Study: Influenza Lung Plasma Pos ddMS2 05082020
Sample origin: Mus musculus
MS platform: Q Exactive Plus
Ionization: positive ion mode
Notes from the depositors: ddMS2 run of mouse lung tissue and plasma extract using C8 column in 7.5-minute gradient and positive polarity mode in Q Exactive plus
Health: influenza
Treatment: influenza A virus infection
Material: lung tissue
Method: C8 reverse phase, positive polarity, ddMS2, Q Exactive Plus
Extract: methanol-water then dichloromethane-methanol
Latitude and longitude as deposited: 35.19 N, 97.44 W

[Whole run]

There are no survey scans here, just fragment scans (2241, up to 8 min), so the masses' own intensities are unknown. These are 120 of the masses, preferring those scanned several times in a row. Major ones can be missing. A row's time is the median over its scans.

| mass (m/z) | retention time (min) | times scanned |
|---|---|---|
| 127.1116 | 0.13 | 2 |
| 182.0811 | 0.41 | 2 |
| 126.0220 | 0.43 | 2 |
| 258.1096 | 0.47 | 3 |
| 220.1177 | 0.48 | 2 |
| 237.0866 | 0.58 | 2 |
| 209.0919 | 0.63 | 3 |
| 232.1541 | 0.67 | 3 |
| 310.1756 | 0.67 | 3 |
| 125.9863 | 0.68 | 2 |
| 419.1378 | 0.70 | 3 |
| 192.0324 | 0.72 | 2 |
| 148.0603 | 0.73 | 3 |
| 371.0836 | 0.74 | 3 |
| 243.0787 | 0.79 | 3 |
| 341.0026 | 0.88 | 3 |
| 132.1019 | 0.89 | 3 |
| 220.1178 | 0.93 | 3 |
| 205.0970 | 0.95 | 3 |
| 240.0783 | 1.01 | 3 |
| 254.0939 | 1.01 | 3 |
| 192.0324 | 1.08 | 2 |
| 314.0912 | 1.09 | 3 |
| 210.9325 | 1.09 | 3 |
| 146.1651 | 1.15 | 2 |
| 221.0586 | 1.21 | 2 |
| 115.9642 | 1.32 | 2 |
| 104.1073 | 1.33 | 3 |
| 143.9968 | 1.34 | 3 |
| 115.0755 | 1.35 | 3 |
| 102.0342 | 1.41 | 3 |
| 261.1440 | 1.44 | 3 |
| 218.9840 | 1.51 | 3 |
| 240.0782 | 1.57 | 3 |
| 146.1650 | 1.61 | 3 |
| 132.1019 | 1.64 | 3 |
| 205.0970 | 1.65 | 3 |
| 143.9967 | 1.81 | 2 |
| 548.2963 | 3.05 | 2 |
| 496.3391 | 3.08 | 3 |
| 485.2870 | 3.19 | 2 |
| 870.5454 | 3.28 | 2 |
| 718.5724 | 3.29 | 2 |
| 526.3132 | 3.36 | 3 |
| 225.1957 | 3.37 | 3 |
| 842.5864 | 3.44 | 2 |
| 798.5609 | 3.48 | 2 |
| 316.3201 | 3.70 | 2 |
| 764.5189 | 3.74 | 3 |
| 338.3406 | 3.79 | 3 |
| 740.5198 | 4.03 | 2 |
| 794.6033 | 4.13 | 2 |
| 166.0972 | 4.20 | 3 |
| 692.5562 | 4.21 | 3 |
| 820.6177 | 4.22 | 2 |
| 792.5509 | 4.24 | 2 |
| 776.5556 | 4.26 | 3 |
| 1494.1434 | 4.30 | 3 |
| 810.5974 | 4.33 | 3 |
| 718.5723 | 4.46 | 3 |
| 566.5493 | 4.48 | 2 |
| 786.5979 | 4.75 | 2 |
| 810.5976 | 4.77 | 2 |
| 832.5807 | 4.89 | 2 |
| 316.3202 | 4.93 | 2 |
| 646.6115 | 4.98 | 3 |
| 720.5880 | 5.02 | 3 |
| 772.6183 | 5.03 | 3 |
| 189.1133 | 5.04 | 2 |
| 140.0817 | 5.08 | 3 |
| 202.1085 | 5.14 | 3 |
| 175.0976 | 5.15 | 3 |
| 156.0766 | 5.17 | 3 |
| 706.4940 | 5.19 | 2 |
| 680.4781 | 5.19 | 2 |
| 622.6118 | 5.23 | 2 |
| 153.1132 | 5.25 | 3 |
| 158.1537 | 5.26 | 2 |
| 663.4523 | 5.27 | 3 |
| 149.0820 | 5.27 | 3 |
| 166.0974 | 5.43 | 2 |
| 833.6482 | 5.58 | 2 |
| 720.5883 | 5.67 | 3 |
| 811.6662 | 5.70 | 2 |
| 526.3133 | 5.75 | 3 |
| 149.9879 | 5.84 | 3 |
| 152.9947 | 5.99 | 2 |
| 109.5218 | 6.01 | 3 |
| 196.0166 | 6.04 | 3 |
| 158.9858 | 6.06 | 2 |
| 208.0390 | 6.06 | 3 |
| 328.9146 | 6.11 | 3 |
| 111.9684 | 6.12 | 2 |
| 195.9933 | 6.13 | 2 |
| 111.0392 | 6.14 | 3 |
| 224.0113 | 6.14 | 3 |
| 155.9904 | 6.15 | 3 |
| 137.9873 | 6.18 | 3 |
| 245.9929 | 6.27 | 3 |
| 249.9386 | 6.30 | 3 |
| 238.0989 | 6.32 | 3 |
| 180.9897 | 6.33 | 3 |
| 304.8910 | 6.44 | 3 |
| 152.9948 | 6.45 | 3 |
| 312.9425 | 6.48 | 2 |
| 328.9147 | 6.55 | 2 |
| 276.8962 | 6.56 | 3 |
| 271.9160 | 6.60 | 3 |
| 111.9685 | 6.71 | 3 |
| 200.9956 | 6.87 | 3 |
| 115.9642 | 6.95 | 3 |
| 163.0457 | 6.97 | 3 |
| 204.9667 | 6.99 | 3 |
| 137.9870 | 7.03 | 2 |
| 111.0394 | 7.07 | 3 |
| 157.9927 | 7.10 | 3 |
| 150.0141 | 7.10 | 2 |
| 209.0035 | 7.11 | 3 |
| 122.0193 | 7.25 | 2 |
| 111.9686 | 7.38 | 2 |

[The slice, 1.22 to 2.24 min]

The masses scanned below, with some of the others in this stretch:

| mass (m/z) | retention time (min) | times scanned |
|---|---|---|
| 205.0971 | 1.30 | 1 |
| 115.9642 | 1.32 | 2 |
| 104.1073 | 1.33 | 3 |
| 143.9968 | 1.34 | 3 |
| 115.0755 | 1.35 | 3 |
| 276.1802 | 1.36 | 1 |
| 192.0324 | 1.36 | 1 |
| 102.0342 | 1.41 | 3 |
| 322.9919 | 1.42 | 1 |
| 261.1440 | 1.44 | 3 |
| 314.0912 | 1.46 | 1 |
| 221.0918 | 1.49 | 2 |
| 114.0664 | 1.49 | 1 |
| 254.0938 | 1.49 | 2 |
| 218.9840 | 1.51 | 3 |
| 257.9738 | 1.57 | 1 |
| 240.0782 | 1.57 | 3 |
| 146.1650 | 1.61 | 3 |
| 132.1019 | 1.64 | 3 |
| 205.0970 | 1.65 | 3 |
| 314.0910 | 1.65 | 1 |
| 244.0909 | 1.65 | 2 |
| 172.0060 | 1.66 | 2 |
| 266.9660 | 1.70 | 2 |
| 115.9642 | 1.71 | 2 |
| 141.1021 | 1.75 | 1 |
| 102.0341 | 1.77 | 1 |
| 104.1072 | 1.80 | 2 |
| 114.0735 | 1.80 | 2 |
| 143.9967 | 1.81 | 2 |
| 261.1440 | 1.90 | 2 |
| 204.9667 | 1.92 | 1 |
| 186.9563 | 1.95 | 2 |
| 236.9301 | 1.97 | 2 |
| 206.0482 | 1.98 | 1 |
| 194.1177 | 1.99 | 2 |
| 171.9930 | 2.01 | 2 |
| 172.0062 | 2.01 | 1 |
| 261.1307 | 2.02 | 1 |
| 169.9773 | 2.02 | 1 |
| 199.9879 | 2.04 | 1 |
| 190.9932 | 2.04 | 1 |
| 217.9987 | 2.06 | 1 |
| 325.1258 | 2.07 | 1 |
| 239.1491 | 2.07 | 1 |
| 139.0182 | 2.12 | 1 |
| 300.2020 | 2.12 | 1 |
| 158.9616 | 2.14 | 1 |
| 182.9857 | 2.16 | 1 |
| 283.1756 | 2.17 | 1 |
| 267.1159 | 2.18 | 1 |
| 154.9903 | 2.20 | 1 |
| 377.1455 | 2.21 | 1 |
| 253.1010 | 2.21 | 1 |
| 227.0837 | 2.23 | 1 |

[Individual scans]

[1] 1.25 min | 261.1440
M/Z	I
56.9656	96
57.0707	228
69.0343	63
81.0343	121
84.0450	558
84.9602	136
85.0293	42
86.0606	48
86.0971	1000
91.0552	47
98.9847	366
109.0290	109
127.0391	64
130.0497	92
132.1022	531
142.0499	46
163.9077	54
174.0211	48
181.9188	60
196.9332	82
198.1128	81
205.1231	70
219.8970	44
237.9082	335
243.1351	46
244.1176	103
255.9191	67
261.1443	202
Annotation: Ion formula probably C11H21N2O5+. This ion alone may not settle the call.
Peaks:
  57.0707 C4H9+
  69.0343 C4H5O+ (loss of C7H16N2O4)
  81.0343 C5H5O+ (loss of C6H16N2O4)
  84.0450 C4H6NO+ (loss of C7H15NO4)
  85.0293 C4H5O2+ (loss of C7H16N2O3)
  86.0606 C4H8NO+ (loss of C7H13NO4)
  86.0971 C5H12N+ (loss of C6H9NO5)
  91.0552 C7H7+
  109.0290 C6H5O2+
  127.0391 C6H7O3+ (loss of C5H14N2O2)
  130.0497 C5H8NO3+ (loss of C6H13NO2)
  132.1022 C6H14NO2+ (loss of C5H7NO3)
  142.0499 C6H8NO3+ (loss of C5H13NO2)
  198.1128 C10H16NO3+ (loss of CH5NO2)
  243.1351 C11H19N2O4+ (loss of H2O)
  261.1443 C11H21N2O5+ (precursor)

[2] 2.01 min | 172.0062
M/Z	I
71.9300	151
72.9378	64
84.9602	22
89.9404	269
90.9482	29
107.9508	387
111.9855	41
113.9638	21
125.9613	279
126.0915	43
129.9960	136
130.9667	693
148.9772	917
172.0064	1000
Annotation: Likely inorganic or metal-containing ion.

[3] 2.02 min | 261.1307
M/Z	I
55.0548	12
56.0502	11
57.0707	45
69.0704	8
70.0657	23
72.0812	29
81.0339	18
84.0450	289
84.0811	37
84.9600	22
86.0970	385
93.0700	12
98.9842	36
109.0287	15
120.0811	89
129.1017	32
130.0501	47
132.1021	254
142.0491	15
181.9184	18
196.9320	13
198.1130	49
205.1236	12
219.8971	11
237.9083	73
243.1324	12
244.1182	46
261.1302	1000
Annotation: Likely inorganic or metal-containing ion. A better scan would help confirm this.

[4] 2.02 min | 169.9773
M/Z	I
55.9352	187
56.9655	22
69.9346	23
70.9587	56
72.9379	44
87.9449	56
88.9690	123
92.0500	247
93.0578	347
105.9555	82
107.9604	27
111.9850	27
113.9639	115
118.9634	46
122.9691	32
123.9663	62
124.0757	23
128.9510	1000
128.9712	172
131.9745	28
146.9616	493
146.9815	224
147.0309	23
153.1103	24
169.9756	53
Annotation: Likely inorganic or metal-containing ion.

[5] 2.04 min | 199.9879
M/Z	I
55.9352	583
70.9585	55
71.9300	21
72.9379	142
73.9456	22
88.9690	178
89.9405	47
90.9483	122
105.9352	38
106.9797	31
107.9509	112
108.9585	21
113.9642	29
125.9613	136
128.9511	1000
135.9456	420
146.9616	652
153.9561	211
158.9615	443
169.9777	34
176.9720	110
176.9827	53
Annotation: Likely inorganic or metal-containing ion.

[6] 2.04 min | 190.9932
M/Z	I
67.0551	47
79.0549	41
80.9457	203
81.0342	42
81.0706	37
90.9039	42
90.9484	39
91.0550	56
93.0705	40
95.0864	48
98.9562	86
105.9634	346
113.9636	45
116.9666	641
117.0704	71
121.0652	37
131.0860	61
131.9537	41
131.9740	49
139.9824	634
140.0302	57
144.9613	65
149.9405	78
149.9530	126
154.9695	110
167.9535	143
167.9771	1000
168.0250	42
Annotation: Likely inorganic or metal-containing ion.

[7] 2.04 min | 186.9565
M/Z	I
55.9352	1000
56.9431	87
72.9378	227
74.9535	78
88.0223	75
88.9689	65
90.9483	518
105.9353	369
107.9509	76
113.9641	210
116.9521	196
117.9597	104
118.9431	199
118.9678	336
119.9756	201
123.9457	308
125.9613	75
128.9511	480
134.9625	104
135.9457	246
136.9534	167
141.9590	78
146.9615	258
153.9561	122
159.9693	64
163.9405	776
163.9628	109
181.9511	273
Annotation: Likely inorganic or metal-containing ion.

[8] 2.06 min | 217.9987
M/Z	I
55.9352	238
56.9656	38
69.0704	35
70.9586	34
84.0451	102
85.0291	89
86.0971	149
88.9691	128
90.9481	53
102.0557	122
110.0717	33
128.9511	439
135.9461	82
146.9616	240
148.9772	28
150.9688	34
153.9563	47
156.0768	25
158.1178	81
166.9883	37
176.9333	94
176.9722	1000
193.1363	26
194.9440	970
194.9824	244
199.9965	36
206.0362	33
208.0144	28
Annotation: Likely inorganic or metal-containing ion.

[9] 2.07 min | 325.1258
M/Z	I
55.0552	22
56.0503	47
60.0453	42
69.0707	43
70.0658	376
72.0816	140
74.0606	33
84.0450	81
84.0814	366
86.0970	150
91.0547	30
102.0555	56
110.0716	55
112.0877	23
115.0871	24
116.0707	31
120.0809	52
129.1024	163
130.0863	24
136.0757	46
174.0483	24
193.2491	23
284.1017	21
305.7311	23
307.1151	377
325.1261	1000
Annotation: Formula candidates: C12H17N6O5+, score 0.16. By mass alone: 120.0809 C8H10N+, 116.0707 C5H10NO2+, 115.0871 C5H11N2O+, 110.0716 C5H8N3+, 102.0555 C4H8NO2+, 91.0547 C7H7+, 86.0970 C5H12N+, 84.0814 C5H10N+, 84.0450 C4H6NO+, 74.0606 C3H8NO+, 72.0816 C4H10N+, 70.0658 C4H8N+, 69.0707 C5H9+, 60.0453 C2H6NO+, 56.0503 C3H6N+, 55.0552 C4H7+. Often a marker: 86.0970 (leucine or isoleucine immonium), 84.0814 (lysine or pipecolate immonium), 84.0450 (glutamate or glutamine fragment); isomers are possible.

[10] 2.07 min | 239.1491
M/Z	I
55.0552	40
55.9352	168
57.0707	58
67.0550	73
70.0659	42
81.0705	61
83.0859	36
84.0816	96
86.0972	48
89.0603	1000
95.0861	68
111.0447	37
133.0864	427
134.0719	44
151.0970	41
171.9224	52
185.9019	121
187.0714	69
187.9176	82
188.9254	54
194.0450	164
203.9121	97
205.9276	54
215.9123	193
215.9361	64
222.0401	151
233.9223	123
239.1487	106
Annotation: Likely pentaethylene glycol, OCCOCCOCCOCCOCCO (C10H22O6, [M+H]+). Class: Organooxygen compounds.
Peaks:
  57.0707 C4H9+ (loss of C6H14O6)
  67.0550 C5H7+
  81.0705 C6H9+
  89.0603 C4H9O2+ (loss of C6H14O4)
  95.0861 C7H11+
  133.0864 C6H13O3+ (loss of C4H10O3)
  151.0970 C6H15O4+ (loss of C4H8O2)
  239.1487 C10H23O6+ (precursor)
Structure candidates for C10H22O6 [M+H]+, most likely first:
  pentaethylene glycol, OCCOCCOCCOCCOCCO (77%)
  not listed (23%)

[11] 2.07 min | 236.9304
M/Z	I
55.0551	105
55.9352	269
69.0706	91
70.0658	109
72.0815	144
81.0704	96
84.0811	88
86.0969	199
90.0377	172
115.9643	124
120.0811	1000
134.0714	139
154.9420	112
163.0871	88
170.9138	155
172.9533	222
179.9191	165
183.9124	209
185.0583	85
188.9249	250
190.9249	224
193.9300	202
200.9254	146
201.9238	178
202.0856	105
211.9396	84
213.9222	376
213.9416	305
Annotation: Likely inorganic or metal-containing ion. A better scan would help confirm this.

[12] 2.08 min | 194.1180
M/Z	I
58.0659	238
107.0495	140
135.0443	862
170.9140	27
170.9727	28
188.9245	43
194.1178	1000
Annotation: C11H16NO2+; most likely C11H16NO2 as [M]+. No structure assigned.
Peaks:
  58.0659 C3H8N+ (loss of C8H8O2)
  107.0495 C7H7O+ (loss of C4H9NO)
  135.0443 C8H7O2+ (loss of C3H9N)
  194.1178 C11H16NO2+ (precursor)
Structure candidates for C11H16NO2 [M]+, most likely first:
  (4-carboxyphenyl)methyl-trimethylazanium, C[N+](C)(C)Cc1ccc(C(=O)O)cc1 (57%)
  (3-carboxyphenyl)methyl-trimethylazanium, C[N+](C)(C)Cc1cccc(C(=O)O)c1 (6%)
  not listed (37%)

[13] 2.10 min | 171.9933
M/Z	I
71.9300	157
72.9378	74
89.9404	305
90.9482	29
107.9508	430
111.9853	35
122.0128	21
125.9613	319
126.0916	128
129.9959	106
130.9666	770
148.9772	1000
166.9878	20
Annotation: Likely inorganic or metal-containing ion.

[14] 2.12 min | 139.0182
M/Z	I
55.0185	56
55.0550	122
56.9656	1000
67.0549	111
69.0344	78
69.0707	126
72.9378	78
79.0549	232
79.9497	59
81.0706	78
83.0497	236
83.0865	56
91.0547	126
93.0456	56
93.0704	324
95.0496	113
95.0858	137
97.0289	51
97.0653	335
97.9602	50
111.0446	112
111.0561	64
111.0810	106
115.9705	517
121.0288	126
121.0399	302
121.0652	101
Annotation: By mass alone: 55.0550 C4H7+.

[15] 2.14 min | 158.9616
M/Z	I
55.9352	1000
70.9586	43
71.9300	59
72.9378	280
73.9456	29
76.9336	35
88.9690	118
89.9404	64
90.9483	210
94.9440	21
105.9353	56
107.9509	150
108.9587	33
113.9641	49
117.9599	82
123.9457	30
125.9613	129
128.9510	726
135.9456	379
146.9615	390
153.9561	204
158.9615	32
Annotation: Likely salt cluster ion.

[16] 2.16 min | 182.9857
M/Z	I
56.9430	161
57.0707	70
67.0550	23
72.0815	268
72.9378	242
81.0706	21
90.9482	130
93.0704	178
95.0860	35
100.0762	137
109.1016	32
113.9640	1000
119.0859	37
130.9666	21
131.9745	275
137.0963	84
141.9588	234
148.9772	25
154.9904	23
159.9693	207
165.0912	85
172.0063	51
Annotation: Likely inorganic or metal-containing ion.

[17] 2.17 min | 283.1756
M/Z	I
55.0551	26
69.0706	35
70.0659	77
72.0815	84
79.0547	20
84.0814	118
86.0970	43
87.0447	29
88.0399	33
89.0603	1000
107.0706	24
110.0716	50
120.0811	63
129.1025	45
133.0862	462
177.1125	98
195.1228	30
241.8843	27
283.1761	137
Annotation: Formula candidates: C13H23N4O3+, score 0.51. Top candidate: [M+H]+ of C13H22N4O3. If C13H23N4O3+: assigned product ions: 129.1025 C6H13N2O+, 120.0811 C8H10N+, 110.0716 C5H8N3+, 86.0970 C5H12N+, 84.0814 C5H10N+, 72.0815 C4H10N+, 70.0659 C4H8N+.

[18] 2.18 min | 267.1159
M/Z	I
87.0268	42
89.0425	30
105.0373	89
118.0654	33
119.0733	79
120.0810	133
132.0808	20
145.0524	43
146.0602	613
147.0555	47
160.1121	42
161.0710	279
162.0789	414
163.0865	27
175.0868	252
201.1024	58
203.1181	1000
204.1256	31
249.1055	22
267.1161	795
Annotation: C13H19N2O2S+; most likely C13H18N2O2S as [M+H]+. No structure assigned. Class: Benzene and substituted derivatives. A better scan would help confirm this.
Peaks:
  87.0268 C4H7S+ (loss of C9H12N2O2)
  105.0373 C4H9OS+ (loss of C9H10N2O)
  120.0810 C8H10N+ (loss of C5H9NO2S)
  146.0602 C9H8NO+ (loss of C4H11NOS)
  147.0555 C8H7N2O+ (loss of C5H12OS)
  160.1121 C11H14N+ (loss of C2H5NO2S)
  161.0710 C9H9N2O+ (loss of C4H10OS)
  162.0789 C9H10N2O+•
  175.0868 C10H11N2O+ (loss of C3H8OS)
  201.1024 C12H13N2O+
  203.1181 C12H15N2O+ (loss of CH4OS)
  267.1161 C13H19N2O2S+ (precursor)

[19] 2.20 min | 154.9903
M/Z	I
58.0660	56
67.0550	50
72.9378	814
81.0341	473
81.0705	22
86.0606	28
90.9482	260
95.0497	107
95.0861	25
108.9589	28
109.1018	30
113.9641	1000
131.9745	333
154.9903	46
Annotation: Likely inorganic or metal-containing ion.

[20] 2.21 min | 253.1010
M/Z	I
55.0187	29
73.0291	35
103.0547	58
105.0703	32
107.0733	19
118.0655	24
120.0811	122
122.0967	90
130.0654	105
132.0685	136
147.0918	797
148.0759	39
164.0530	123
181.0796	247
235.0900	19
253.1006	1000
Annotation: C12H17N2O2S+; most likely C12H16N2O2S as [M+H]+. No structure assigned. Class: Benzene and substituted derivatives.
Peaks:
  73.0291 C3H5O2+ (loss of C9H12N2S)
  103.0547 C8H7+ (loss of C4H10N2O2S)
  105.0703 C8H9+ (loss of C4H8N2O2S)
  120.0811 C8H10N+ (loss of C4H7NO2S)
  122.0967 C8H12N+ (loss of C4H5NO2S)
  130.0654 C9H8N+ (loss of C3H9NO2S)
  132.0685 C8H8N2+•
  147.0918 C9H11N2+ (loss of C3H6O2S)
  148.0759 C9H10NO+ (loss of C3H7NOS)
  164.0530 C9H10NS+ (loss of C3H7NO2)
  181.0796 C9H13N2S+ (loss of C3H4O2)
  253.1006 C12H17N2O2S+ (precursor)
Structure candidates for C12H16N2O2S [M+H]+, most likely first:
  Cc1cccc(C)c1N=C(N)SCCC(=O)O (in silico) (17%)
  not listed (83%)

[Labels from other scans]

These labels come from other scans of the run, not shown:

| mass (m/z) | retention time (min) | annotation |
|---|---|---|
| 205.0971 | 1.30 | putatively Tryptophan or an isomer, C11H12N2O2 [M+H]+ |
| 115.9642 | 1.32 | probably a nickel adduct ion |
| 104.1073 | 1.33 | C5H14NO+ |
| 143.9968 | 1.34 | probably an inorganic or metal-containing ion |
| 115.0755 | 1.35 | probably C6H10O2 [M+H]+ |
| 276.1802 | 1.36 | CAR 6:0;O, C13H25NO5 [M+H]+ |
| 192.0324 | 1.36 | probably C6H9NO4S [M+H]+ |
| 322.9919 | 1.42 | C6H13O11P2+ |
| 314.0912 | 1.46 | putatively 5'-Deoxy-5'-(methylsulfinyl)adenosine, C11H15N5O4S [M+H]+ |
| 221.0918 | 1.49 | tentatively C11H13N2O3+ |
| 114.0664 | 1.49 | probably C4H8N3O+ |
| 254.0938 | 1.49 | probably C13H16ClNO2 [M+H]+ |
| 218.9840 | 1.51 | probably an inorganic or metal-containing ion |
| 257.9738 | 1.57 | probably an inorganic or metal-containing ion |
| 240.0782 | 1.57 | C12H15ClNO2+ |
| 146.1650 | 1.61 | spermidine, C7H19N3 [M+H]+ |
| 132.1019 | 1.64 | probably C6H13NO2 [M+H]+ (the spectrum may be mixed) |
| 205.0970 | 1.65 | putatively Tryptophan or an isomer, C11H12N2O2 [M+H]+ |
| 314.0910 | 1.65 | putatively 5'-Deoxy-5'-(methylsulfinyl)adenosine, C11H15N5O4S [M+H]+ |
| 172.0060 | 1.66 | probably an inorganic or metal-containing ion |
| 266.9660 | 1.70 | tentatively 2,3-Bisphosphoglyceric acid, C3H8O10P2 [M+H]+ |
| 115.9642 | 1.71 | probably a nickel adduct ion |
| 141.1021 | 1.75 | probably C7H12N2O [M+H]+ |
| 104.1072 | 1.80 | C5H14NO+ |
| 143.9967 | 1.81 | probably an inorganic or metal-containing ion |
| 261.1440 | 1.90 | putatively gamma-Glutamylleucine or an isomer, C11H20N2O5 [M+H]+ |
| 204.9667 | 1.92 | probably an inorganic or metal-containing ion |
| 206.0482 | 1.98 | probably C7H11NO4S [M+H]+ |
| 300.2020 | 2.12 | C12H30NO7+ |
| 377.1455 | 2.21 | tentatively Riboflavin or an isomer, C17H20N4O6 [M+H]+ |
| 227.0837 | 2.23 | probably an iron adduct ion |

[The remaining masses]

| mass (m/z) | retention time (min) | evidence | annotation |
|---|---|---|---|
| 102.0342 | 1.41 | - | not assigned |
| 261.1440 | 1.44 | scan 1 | tentatively C11H21N2O5+ |
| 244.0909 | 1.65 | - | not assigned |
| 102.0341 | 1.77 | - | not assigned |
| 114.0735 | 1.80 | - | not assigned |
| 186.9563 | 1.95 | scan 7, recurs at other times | probably an inorganic or metal-containing ion (perhaps background, or a peak's tail) |
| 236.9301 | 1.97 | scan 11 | probably an inorganic or metal-containing ion |
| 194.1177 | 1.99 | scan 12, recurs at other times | probably C11H16NO2 [M]+ (perhaps background, or a peak's tail) |
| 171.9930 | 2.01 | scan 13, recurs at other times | probably an inorganic or metal-containing ion (perhaps background, or a peak's tail) |
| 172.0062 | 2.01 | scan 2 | probably an inorganic or metal-containing ion |
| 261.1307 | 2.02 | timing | probably [M+Na]+ of the molecule that gives 239.1491 (likely pentaethylene glycol), usually a lab contaminant |
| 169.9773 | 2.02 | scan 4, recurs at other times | probably an inorganic or metal-containing ion (perhaps background, or a peak's tail) |
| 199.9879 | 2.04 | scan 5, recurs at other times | probably an inorganic or metal-containing ion (perhaps background, or a peak's tail) |
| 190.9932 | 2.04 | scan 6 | probably an inorganic or metal-containing ion |
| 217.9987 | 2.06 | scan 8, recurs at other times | probably an inorganic or metal-containing ion (perhaps background, or a peak's tail) |
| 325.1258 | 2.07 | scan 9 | not assigned |
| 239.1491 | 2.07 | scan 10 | likely pentaethylene glycol, C10H22O6 [M+H]+, usually a lab contaminant |
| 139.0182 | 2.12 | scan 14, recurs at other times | not assigned (perhaps background, or a peak's tail) |
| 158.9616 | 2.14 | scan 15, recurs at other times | probably a salt cluster ion (perhaps background, or a peak's tail) |
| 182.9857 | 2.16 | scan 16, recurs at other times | probably an inorganic or metal-containing ion (perhaps background, or a peak's tail) |
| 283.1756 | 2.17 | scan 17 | not assigned |
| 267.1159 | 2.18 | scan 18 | probably C13H18N2O2S [M+H]+ |
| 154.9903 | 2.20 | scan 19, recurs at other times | probably an inorganic or metal-containing ion (perhaps background, or a peak's tail) |
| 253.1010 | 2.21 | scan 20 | probably C12H16N2O2S [M+H]+ |

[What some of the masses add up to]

- At 2.07 min, 2 masses probably come from one molecule, likely pentaethylene glycol (C10H22O6), usually a lab contaminant: 239.1491 [M+H]+ and 261.1307 [M+Na]+.